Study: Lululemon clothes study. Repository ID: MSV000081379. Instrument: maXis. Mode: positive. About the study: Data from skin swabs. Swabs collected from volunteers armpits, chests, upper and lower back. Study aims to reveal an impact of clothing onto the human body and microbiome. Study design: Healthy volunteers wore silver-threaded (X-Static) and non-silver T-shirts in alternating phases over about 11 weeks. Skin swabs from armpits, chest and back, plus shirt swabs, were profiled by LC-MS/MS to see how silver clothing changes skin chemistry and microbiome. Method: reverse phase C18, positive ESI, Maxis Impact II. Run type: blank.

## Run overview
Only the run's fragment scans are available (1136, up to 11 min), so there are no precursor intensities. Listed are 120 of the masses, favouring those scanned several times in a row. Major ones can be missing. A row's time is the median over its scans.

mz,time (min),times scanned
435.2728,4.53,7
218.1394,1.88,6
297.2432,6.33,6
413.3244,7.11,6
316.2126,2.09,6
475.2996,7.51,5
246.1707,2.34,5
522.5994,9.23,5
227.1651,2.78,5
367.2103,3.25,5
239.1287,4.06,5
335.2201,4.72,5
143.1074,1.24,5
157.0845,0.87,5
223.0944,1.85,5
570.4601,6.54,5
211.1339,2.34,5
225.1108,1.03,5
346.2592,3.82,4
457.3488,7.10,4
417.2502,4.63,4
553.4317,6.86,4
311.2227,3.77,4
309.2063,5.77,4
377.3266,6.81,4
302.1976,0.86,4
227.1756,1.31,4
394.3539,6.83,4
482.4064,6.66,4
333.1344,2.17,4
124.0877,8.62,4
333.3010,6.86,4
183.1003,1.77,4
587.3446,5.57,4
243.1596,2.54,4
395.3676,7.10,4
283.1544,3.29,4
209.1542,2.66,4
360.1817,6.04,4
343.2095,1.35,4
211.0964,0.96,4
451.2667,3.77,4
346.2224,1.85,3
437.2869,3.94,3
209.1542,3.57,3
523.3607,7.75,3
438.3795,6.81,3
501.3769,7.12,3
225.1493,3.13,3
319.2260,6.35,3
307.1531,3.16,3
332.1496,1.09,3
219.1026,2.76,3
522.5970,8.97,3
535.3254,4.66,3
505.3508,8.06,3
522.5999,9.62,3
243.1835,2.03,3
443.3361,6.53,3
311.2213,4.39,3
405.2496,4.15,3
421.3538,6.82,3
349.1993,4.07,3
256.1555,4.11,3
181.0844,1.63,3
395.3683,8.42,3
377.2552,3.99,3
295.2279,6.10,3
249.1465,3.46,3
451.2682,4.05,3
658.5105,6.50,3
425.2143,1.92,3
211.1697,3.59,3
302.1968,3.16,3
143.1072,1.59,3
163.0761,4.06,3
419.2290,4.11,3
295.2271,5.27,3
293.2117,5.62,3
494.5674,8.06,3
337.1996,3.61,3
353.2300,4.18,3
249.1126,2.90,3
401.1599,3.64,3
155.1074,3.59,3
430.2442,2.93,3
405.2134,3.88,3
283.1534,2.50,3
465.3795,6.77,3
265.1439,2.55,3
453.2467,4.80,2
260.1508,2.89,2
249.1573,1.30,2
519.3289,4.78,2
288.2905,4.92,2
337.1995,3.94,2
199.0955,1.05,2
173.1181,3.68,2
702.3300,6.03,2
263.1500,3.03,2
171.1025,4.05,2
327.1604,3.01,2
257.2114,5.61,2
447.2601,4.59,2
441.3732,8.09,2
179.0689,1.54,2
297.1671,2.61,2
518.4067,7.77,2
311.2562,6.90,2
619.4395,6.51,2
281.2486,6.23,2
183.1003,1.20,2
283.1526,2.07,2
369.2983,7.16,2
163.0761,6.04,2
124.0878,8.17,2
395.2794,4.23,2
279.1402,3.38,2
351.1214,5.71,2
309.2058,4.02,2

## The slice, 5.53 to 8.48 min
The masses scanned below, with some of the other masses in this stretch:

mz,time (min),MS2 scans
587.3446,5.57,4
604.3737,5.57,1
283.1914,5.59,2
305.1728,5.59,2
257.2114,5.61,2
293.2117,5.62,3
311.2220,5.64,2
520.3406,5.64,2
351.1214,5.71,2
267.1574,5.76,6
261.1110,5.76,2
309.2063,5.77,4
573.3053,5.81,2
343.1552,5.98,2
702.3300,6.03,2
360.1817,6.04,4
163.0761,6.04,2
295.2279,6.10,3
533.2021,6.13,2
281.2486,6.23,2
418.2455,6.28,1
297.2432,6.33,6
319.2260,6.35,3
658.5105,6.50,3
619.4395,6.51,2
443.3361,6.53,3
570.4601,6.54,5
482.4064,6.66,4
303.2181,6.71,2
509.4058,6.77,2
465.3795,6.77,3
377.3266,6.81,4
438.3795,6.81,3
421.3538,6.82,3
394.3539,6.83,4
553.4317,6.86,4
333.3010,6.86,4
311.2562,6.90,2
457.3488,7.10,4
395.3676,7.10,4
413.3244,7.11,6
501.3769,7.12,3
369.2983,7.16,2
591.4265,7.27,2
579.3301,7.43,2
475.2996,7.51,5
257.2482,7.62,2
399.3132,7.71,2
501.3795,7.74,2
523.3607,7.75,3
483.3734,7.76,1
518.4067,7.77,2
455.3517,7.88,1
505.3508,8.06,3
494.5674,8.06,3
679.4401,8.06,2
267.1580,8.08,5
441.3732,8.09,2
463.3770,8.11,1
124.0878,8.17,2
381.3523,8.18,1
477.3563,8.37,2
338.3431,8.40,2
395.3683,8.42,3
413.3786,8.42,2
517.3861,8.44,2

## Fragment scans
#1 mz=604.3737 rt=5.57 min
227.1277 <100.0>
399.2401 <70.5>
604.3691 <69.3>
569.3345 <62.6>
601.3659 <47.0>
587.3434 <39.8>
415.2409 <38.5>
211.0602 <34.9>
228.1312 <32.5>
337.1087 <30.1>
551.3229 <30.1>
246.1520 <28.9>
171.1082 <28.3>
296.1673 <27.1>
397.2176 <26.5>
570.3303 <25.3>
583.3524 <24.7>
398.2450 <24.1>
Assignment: Ion formula probably C30H54NO11+. This ion alone may not settle the call. Confidence 0.67.
Fragment ions: 211.0602 C10H11O5+; 227.1277 C12H19O4+; 397.2176 C21H33O7+; 399.2401 C21H35O7+; 551.3229 C30H47O9+ (2 H2O + NH3 lost); 569.3345 C30H49O10+ (H2O + NH3 lost); 570.3303 C29H48NO10+; 587.3434 C30H51O11+ (NH3 lost); 604.3691 precursor

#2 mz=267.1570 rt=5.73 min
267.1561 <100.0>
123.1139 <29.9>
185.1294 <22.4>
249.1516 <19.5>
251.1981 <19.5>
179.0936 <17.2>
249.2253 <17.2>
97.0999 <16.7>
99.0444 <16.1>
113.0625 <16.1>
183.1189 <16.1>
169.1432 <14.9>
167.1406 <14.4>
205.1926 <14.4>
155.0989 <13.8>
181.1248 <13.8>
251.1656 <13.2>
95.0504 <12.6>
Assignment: Ion formula probably C13H24NaO4+. This ion alone may not settle the call.

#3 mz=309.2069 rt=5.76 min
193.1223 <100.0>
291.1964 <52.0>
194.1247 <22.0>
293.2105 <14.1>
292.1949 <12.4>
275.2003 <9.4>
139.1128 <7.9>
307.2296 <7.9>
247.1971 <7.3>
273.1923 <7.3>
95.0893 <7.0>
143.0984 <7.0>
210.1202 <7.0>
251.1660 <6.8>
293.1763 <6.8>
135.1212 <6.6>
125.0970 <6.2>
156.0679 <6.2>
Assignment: Tentatively the lipid FA 18:4;O2 (C18H28O4, [M+H]+). Confidence 0.63.
Fragment ions: 125.0970 C8H13O+ (C10H16O3 lost); 139.1128 C9H15O+ (C9H14O3 lost); 193.1223 C12H17O2+ (C6H12O2 lost); 251.1660 C15H23O3+ (C3H6O lost); 291.1964 C18H27O3+ (H2O lost); 293.1763 C17H25O4+ (CH4 lost)

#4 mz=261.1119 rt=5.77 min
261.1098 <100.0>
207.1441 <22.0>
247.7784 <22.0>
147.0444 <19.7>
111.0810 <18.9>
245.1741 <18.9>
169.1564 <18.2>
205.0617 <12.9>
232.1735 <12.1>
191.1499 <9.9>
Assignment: Ion formula probably C13H18NaO4+. A better scan would help confirm this.

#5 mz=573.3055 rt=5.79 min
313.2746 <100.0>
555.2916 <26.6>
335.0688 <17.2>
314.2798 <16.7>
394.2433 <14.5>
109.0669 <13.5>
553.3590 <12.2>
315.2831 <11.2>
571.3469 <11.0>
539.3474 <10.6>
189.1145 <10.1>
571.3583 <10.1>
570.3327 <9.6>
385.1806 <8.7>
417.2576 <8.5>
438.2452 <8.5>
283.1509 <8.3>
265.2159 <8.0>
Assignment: Tentatively the lipid LPI 16:0 (C25H49O12P, [M+H]+). Confidence 0.57.
Fragment ions: 189.1145 C9H17O4+; 265.2159 C17H29O2+; 313.2746 C19H37O3+; 417.2576 C18H42O8P+ (C7H8O4 lost); 555.2916 C25H48O11P+ (H2O lost)

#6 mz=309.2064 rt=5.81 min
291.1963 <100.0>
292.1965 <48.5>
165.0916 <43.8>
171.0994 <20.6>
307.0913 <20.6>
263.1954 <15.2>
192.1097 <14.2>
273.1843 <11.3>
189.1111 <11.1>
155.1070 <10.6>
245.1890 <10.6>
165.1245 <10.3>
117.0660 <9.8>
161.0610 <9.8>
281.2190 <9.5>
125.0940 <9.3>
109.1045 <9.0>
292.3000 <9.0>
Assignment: Ion formula probably C18H29O4+. Confidence 0.80.
Fragment ions: 155.1070 C9H15O2+ (C9H14O2 lost); 161.0610 C10H9O2+; 165.0916 C10H13O2+ (C8H16O2 lost); 189.1111 C9H17O4+ (C9H12 lost); 245.1890 C17H25O+ (CH2O2 + H2O lost); 273.1843 C18H25O2+ (2 H2O lost); 291.1963 C18H27O3+ (H2O lost)

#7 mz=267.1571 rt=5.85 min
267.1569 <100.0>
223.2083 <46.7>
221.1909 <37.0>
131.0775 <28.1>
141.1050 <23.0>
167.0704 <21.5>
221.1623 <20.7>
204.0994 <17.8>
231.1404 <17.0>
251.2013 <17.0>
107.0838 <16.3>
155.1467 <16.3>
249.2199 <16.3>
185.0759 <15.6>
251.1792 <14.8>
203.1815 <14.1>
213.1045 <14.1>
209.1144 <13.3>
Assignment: Ion formula probably C15H23O4+. May be an in-source fragment. Much of the strong signal is not assigned to this ion.

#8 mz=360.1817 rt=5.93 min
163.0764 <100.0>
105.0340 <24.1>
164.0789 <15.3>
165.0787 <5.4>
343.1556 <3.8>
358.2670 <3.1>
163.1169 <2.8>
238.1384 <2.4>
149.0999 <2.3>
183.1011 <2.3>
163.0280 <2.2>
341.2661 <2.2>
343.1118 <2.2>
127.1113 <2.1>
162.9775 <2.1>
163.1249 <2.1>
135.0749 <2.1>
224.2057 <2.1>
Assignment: Tentatively Di(propylene glycol) dibenzoate, CC(COCC(C)OC(=O)c1ccccc1)OC(=O)c1ccccc1 (C20H22O5, [M+NH4]+). Confidence 0.60. Likely class: Benzene and substituted derivatives.
Fragment ions: 105.0340 C7H5O+; 163.0764 C10H11O2+ (C10H15NO3 lost)
Structure candidates for C20H22O5 [M+NH4]+, most likely first: Di(propylene glycol) dibenzoate, CC(COCC(C)OC(=O)c1ccccc1)OC(=O)c1ccccc1 0.60; 2-(2-benzoyloxypropoxy)propyl benzoate, CC(COC(=O)c1ccccc1)OCC(C)OC(=O)c1ccccc1 0.14; 2-(1-benzoyloxypropan-2-yloxy)propyl benzoate, CC(COC(=O)c1ccccc1)OC(C)COC(=O)c1ccccc1 0.06; 3-(3-benzoyloxypropoxy)propyl benzoate, O=C(OCCCOCCCOC(=O)c1ccccc1)c1ccccc1 0.04; something else 0.16

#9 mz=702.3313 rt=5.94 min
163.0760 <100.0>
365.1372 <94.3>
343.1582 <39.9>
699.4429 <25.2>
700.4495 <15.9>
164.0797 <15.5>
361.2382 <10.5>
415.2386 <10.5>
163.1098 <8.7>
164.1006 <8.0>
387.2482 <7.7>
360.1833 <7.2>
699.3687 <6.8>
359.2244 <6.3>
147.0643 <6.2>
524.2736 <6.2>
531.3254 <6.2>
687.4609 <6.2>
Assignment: Comes out with scan 8, and the two masses fit one molecule, C20H22O5, as [M+NH4]+ there and [2M+NH4]+ here. Tentatively Di(propylene glycol) dibenzoate, CC(COCC(C)OC(=O)c1ccccc1)OC(=O)c1ccccc1 (C20H22O5, [2M+NH4]+). This ion alone may not settle the call. Confidence 0.53.
Fragment ions: 147.0643 C6H11O4+; 163.0760 C10H11O2+; 361.2382 C22H33O4+; 365.1372 C22H21O5+; 415.2386 C32H31+; 531.3254 C38H43O2+ (C2H5NO8 lost)

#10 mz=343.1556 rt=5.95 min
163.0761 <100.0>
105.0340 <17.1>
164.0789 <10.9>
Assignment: Appears at about the same time as scan 8, and together they fit one molecule, C20H22O5, as [M+NH4]+ there and [M+H]+ here. Tentatively Di(propylene glycol) dibenzoate, CC(COCC(C)OC(=O)c1ccccc1)OC(=O)c1ccccc1 (C20H22O5, [M+H]+). Confidence 0.61. Likely class: Benzene and substituted derivatives.
Fragment ions: 105.0340 C7H5O+; 163.0761 C10H11O2+ (C10H12O3 lost)
Structure candidates for C20H22O5 [M+H]+, most likely first: Di(propylene glycol) dibenzoate, CC(COCC(C)OC(=O)c1ccccc1)OC(=O)c1ccccc1 0.61; 2-(2-benzoyloxypropoxy)propyl benzoate, CC(COC(=O)c1ccccc1)OCC(C)OC(=O)c1ccccc1 0.11; 3-(3-benzoyloxypropoxy)propyl benzoate, O=C(OCCCOCCCOC(=O)c1ccccc1)c1ccccc1 0.10; 2-(1-benzoyloxypropan-2-yloxy)propyl benzoate, CC(COC(=O)c1ccccc1)OC(C)COC(=O)c1ccccc1 0.09; something else 0.09

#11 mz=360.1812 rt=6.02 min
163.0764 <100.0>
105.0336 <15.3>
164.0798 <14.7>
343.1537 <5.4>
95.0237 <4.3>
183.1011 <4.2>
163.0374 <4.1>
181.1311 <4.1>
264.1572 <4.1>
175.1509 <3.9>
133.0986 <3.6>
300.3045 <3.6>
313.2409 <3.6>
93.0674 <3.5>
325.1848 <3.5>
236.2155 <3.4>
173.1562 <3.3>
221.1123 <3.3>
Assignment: Composition C20H26NO5+; not identified further. Confidence 0.95.
Fragment ions: 105.0336 C7H5O+; 163.0374 C9H7O3+ (C11H19NO2 lost); 163.0764 C10H11O2+ (C10H15NO3 lost); 183.1011 C10H15O3+ (C10H11NO2 lost); 264.1572 C15H22NO3+ (C5H4O2 lost); 343.1537 C20H23O5+ (NH3 lost)

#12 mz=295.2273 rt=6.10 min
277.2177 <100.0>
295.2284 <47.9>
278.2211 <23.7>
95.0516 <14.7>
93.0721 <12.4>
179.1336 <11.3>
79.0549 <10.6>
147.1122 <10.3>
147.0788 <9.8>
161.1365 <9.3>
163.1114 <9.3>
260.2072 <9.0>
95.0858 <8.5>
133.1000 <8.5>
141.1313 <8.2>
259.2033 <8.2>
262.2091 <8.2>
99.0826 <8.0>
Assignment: Composition C18H31O3+; not identified further. Confidence 0.99.
Fragment ions: 79.0549 C6H7+; 95.0858 C7H11+; 133.1000 C10H13+ (C8H18O3 lost); 147.0788 C10H11O+; 163.1114 C11H15O+ (C7H16O2 lost); 259.2033 C18H27O+ (2 H2O lost); 277.2177 C18H29O2+ (H2O lost); 295.2284 precursor

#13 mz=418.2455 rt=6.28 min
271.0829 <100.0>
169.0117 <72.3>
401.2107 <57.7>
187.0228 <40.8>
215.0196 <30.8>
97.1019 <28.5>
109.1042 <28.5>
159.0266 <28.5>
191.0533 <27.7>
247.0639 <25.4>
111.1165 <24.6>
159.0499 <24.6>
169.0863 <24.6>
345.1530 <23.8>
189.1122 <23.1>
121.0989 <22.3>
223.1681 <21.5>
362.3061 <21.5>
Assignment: By mass alone: 111.1165 C8H15+, 97.1019 C7H13+.

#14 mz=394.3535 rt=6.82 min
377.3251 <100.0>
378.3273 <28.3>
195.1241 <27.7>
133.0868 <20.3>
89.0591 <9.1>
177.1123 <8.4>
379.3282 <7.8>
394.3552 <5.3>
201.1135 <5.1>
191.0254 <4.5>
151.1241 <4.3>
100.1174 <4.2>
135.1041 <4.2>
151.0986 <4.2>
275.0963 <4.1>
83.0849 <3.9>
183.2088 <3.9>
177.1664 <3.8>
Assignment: C21H48NO5+; most likely C21H44O5 as [M+NH4]+. No structure assigned. Confidence 0.94.
Fragment ions: 195.1241 C8H19O5+ (C13H29N lost); 377.3251 C21H45O5+ (NH3 lost); 394.3552 precursor
Structure candidates for C21H44O5 [M+NH4]+, most likely first: 2-[2-[2-(2-tridecoxyethoxy)ethoxy]ethoxy]ethanol, CCCCCCCCCCCCCOCCOCCOCCOCCO 0.24; 2-[2-[2-[2-(11-methyldodecoxy)ethoxy]ethoxy]ethoxy]ethanol, CC(C)CCCCCCCCCCOCCOCCOCCOCCO 0.10; CCCCCCCCCC(C)CCOCCOCCOCCOCCO (in silico) 0.03; something else 0.63

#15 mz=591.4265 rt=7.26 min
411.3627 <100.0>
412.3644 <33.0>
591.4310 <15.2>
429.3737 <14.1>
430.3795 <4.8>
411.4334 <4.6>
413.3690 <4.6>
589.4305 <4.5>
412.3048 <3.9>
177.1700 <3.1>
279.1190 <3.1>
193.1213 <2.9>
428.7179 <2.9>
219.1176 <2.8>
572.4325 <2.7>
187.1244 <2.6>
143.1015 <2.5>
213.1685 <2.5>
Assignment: C35H59O7+; most likely C35H58O7 as [M+H]+. No structure assigned. Confidence 0.90.
Fragment ions: 411.3627 C29H47O+ (C6H12O6 lost); 429.3737 C29H49O2+ (C6H10O5 lost); 591.4310 precursor
Structure candidates for C35H58O7 [M+H]+, most likely first: CCC(CCC(C)C1CCC2C3C(=O)C=C4CC(OC5OC(CO)C(O)C(O)C5O)CCC4(C)C3CCC12C)C(C)C 0.47; something else 0.53

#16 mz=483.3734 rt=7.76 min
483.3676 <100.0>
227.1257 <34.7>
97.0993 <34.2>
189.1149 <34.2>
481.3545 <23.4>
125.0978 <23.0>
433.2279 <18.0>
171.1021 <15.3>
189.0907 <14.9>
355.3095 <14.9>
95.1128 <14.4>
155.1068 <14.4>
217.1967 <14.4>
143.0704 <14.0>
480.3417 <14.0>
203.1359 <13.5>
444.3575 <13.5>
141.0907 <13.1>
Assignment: Composition C28H51O6+; not identified further. May be an in-source fragment.

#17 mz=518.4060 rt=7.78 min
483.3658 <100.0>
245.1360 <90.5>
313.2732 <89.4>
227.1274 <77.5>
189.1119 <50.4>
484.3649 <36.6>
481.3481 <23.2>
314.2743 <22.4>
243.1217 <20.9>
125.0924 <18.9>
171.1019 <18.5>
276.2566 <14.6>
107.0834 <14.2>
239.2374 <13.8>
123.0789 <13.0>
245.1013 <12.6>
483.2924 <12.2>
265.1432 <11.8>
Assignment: Composition C28H56NO7+; not identified further. Confidence 1.00. Likely class: Glycerolipids.
Fragment ions: 123.0789 C8H11O+; 171.1019 C9H15O3+; 189.1119 C9H17O4+; 227.1274 C12H19O4+; 239.2374 C16H31O+; 243.1217 C12H19O5+; 245.1013 C11H17O6+; 245.1360 C12H21O5+; 265.1432 C15H21O4+; 276.2566 C15H34NO3+; 313.2732 C19H37O3+; 483.3658 C28H51O6+ (H2O + NH3 lost); 484.3649 C27H50NO6+

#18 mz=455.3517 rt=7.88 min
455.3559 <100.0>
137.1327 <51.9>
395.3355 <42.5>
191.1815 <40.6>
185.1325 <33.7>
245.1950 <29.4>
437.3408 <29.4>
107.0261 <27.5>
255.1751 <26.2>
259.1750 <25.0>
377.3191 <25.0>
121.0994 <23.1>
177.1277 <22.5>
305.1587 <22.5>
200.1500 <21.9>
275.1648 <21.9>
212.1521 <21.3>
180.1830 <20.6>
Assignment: Composition C30H47O3+; not identified further. Confidence 0.97.
Fragment ions: 121.0994 C9H13+; 137.1327 C10H17+; 177.1277 C12H17O+; 185.1325 C14H17+; 191.1815 C14H23+; 255.1751 C18H23O+; 275.1648 C17H23O3+ (C13H24 lost); 377.3191 C28H41+ (C2H6O3 lost); 395.3355 C28H43O+ (C2H4O2 lost); 437.3408 C30H45O2+ (H2O lost); 455.3559 precursor
Structure candidates for C30H46O3 [M+H]+, most likely first: Seocalcitol, C=C1C(=CC=C2CCCC3(C)C2CCC3C(C)C=CC=CC(O)(CC)CC)CC(O)CC1O 0.13; Ganoderic Acid Y, CC(=CCCC(C)C1CCC2(C)C3=CCC4C(C)(CCC(O)C4(C)C)C3=CCC12C)C(=O)O 0.06; something else 0.81

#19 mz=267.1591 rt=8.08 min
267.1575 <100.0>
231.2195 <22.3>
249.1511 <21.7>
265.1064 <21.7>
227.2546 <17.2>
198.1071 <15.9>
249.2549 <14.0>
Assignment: Ion formula probably C15H23O4+. A better scan would help confirm this.

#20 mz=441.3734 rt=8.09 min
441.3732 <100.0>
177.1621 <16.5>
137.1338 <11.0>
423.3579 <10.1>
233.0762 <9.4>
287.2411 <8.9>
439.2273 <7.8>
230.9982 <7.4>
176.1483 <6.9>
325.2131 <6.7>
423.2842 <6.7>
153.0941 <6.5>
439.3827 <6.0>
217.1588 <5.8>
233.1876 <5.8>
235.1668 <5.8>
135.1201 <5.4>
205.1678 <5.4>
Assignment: Ion formula probably C30H49O2+.

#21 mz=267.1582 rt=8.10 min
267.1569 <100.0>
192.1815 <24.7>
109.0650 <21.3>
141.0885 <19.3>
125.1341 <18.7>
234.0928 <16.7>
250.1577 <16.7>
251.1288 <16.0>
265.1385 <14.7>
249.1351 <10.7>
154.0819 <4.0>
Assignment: Ion formula probably C15H23O4+. A better scan would help confirm this.

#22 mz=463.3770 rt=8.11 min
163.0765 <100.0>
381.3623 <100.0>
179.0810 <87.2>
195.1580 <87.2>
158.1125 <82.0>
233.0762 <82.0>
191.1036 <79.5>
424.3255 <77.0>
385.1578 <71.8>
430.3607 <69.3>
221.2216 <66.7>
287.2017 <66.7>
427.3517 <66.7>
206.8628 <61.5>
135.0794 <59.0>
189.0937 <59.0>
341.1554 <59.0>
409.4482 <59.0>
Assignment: Ion formula probably C29H51O4+. Much of the strong signal is not assigned to this ion.

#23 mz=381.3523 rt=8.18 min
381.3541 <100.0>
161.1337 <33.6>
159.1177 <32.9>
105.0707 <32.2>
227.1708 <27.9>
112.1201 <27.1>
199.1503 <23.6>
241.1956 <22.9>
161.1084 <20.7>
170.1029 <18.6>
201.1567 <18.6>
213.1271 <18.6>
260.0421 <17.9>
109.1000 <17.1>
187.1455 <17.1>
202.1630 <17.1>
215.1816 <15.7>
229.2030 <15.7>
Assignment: Candidate ion formulas, none certain: C28H45+, score 0.30.

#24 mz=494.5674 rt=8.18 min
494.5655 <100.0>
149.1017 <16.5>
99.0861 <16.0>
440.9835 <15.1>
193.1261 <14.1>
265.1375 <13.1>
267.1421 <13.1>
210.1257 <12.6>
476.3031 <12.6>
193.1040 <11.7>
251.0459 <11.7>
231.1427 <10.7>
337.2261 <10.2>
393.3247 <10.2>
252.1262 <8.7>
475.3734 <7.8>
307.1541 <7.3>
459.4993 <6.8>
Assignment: Ion formula probably C34H72N+. A better scan would help confirm this. Much of the strong signal is not assigned to this ion.

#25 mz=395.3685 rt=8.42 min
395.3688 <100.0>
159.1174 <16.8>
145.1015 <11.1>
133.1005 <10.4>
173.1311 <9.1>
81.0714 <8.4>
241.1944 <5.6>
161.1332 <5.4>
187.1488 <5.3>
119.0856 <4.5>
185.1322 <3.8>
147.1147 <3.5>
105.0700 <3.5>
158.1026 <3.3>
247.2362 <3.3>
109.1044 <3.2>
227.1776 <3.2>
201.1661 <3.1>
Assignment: Ion formula probably C29H47+. Confidence 0.54.
Fragment ions: 81.0714 C6H9+; 105.0700 C8H9+; 119.0856 C9H11+; 133.1005 C10H13+; 145.1015 C11H13+; 159.1174 C12H15+; 161.1332 C12H17+; 173.1311 C13H17+; 185.1322 C14H17+; 187.1488 C14H19+; 201.1661 C15H21+ (C14H26 lost); 227.1776 C17H23+ (C12H24 lost); 241.1944 C18H25+ (C11H22 lost); 395.3688 precursor
Structure candidates for C29H46 [M+H]+, most likely first: CCC(C=CC(C)C1CCC2C3CC=C4C=CCCC4(C)C3CCC12C)C(C)C 0.10; CCC1CCC2(C)C(=CC=C3C2CCC2(C)C3CCC2C(C)C=CCC(C)C)C1 0.08; CCC(C=CC(C)C1CCC2C3C=CC45CC4CCC5(C)C3CCC12C)C(C)C 0.07; something else 0.75

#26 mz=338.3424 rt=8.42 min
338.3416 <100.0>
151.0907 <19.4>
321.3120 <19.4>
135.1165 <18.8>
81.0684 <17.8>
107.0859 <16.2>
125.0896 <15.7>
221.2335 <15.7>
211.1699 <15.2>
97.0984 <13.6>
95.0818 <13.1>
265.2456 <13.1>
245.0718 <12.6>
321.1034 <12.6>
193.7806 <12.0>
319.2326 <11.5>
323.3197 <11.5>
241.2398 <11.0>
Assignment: Ion formula probably C22H44NO+.

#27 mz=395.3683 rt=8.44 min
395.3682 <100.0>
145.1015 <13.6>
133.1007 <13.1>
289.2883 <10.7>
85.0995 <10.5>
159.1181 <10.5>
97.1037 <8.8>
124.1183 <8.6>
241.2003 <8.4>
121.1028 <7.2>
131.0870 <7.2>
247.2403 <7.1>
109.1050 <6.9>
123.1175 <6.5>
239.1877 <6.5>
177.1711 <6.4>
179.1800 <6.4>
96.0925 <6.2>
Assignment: Ion formula probably C29H47+. Confidence 0.54.
Fragment ions: 85.0995 C6H13+; 121.1028 C9H13+; 123.1175 C9H15+; 131.0870 C10H11+; 133.1007 C10H13+; 145.1015 C11H13+; 159.1181 C12H15+; 179.1800 C13H23+; 247.2403 C18H31+ (C11H16 lost); 289.2883 C21H37+ (C8H10 lost); 395.3682 precursor
Structure candidates, most likely first: Ikshusterol, CCC(CCC(C)C1CCC2C3C(O)C=C4CC(O)CCC4(C)C3CCC12C)C(C)C as [M+H-2H2O]+ 0.19; CC=C(CCC(C)C1CCC2C3CC=C4C=CCCC4(C)C3CCC12C)C(C)C as [M+H]+ 0.08; CCC(C=CC(C)C1CCC2C3CC=C4CC=CCC4(C)C3CCC12C)C(C)C as [M+H]+ 0.07; CCC(C=CC(C)C1CCC2C3CC=C4C=CCCC4(C)C3CCC12C)C(C)C as [M+H]+ 0.06; something else 0.60

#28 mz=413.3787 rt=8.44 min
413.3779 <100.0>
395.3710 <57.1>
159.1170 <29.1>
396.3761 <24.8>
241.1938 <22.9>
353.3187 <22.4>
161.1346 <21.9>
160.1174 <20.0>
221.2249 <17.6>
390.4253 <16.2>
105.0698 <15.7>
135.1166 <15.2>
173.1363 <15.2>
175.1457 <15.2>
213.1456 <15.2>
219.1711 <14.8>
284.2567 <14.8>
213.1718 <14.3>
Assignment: Ion formula probably C29H49O+.

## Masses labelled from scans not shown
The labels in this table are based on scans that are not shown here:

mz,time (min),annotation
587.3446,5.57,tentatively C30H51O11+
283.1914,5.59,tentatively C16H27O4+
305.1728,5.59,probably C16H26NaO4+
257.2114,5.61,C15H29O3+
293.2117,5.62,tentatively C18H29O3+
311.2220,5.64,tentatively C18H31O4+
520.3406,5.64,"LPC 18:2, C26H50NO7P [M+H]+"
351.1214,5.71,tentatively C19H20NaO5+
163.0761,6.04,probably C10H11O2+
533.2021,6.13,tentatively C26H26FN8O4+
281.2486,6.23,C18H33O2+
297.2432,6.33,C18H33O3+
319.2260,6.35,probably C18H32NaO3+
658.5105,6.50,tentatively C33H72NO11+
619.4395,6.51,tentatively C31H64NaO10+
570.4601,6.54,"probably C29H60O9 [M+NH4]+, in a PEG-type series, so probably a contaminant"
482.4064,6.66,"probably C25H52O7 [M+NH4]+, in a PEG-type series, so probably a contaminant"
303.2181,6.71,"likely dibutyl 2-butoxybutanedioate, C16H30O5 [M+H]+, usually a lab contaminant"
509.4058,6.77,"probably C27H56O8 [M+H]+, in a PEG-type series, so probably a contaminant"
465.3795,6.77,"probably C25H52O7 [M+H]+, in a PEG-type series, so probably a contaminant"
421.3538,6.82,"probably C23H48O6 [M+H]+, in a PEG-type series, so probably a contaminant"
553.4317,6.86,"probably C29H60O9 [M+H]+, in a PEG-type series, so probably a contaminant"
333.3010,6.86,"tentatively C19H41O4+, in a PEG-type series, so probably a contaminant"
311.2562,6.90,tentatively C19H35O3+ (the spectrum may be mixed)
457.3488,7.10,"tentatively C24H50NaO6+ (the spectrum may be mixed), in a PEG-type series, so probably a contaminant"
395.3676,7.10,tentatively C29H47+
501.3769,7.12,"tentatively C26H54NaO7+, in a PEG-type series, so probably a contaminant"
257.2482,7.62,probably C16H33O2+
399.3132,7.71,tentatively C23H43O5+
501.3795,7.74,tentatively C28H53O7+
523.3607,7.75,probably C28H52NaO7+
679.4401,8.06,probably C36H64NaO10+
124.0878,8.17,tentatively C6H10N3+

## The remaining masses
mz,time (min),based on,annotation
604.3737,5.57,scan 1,tentatively C30H54NO11+
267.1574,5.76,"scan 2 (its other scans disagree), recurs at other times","tentatively C13H24NaO4+ (perhaps background, or a peak's tail)"
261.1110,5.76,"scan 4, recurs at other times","tentatively C13H18NaO4+ (perhaps background, or a peak's tail)"
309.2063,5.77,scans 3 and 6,"tentatively FA 18:4;O2, C18H28O4 [M+H]+"
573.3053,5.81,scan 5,"tentatively LPI 16:0, C25H49O12P [M+H]+"
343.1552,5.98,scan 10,"tentatively Di(propylene glycol) dibenzoate, C20H22O5 [M+H]+, usually a lab contaminant"
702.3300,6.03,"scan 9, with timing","probably [2M+NH4]+ of the molecule that gives 343.1552 (tentatively Di(propylene glycol) dibenzoate), usually a lab contaminant"
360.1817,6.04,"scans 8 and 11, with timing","probably [M+NH4]+ of the molecule that gives 343.1552 (tentatively Di(propylene glycol) dibenzoate), usually a lab contaminant"
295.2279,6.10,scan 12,C18H31O3+
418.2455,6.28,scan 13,unassigned
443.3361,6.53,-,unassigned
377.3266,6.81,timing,"probably [M+H]+ of the molecule that gives 394.3539 (C21H44O5), in a PEG-type series, so probably a contaminant"
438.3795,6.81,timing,"probably [M+NH4]+ of the molecule that gives 421.3538 (C23H48O6), in a PEG-type series, so probably a contaminant"
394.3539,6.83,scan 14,"probably C21H44O5 [M+NH4]+, in a PEG-type series, so probably a contaminant"
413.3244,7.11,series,"probably a PEG-type polymer or detergent, one of a series with steps of C2H4O"
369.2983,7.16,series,"probably a PEG-type polymer or detergent, one of a series with steps of C2H4O"
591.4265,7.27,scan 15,probably C35H58O7 [M+H]+
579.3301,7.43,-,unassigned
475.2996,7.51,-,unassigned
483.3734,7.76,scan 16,probably C28H51O6+
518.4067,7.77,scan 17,C28H56NO7+
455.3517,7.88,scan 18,C30H47O3+
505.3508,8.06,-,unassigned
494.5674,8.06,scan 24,tentatively C34H72N+ (the spectrum may be mixed)
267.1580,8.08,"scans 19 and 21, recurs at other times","tentatively C15H23O4+ (perhaps background, or a peak's tail)"
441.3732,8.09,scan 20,tentatively C30H49O2+
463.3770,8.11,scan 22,tentatively C29H51O4+ (the spectrum may be mixed)
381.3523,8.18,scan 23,unassigned
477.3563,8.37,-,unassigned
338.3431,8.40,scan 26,tentatively C22H44NO+
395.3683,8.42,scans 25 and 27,tentatively C29H47+
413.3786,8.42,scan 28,tentatively C29H49O+
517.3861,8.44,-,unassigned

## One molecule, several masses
- At 5.98 min, 3 masses probably come from one molecule, tentatively Di(propylene glycol) dibenzoate (C20H22O5), usually a lab contaminant: 343.1552 [M+H]+, 360.1817 [M+NH4]+ and 702.3300 [2M+NH4]+.
- At 6.82 min, 2 masses probably come from one molecule, C23H48O6, in a PEG-type series, so probably a contaminant: 421.3538 [M+H]+ and 438.3795 [M+NH4]+.
- At 6.83 min, 2 masses probably come from one molecule, C21H44O5, in a PEG-type series, so probably a contaminant: 394.3539 [M+NH4]+ and 377.3266 [M+H]+.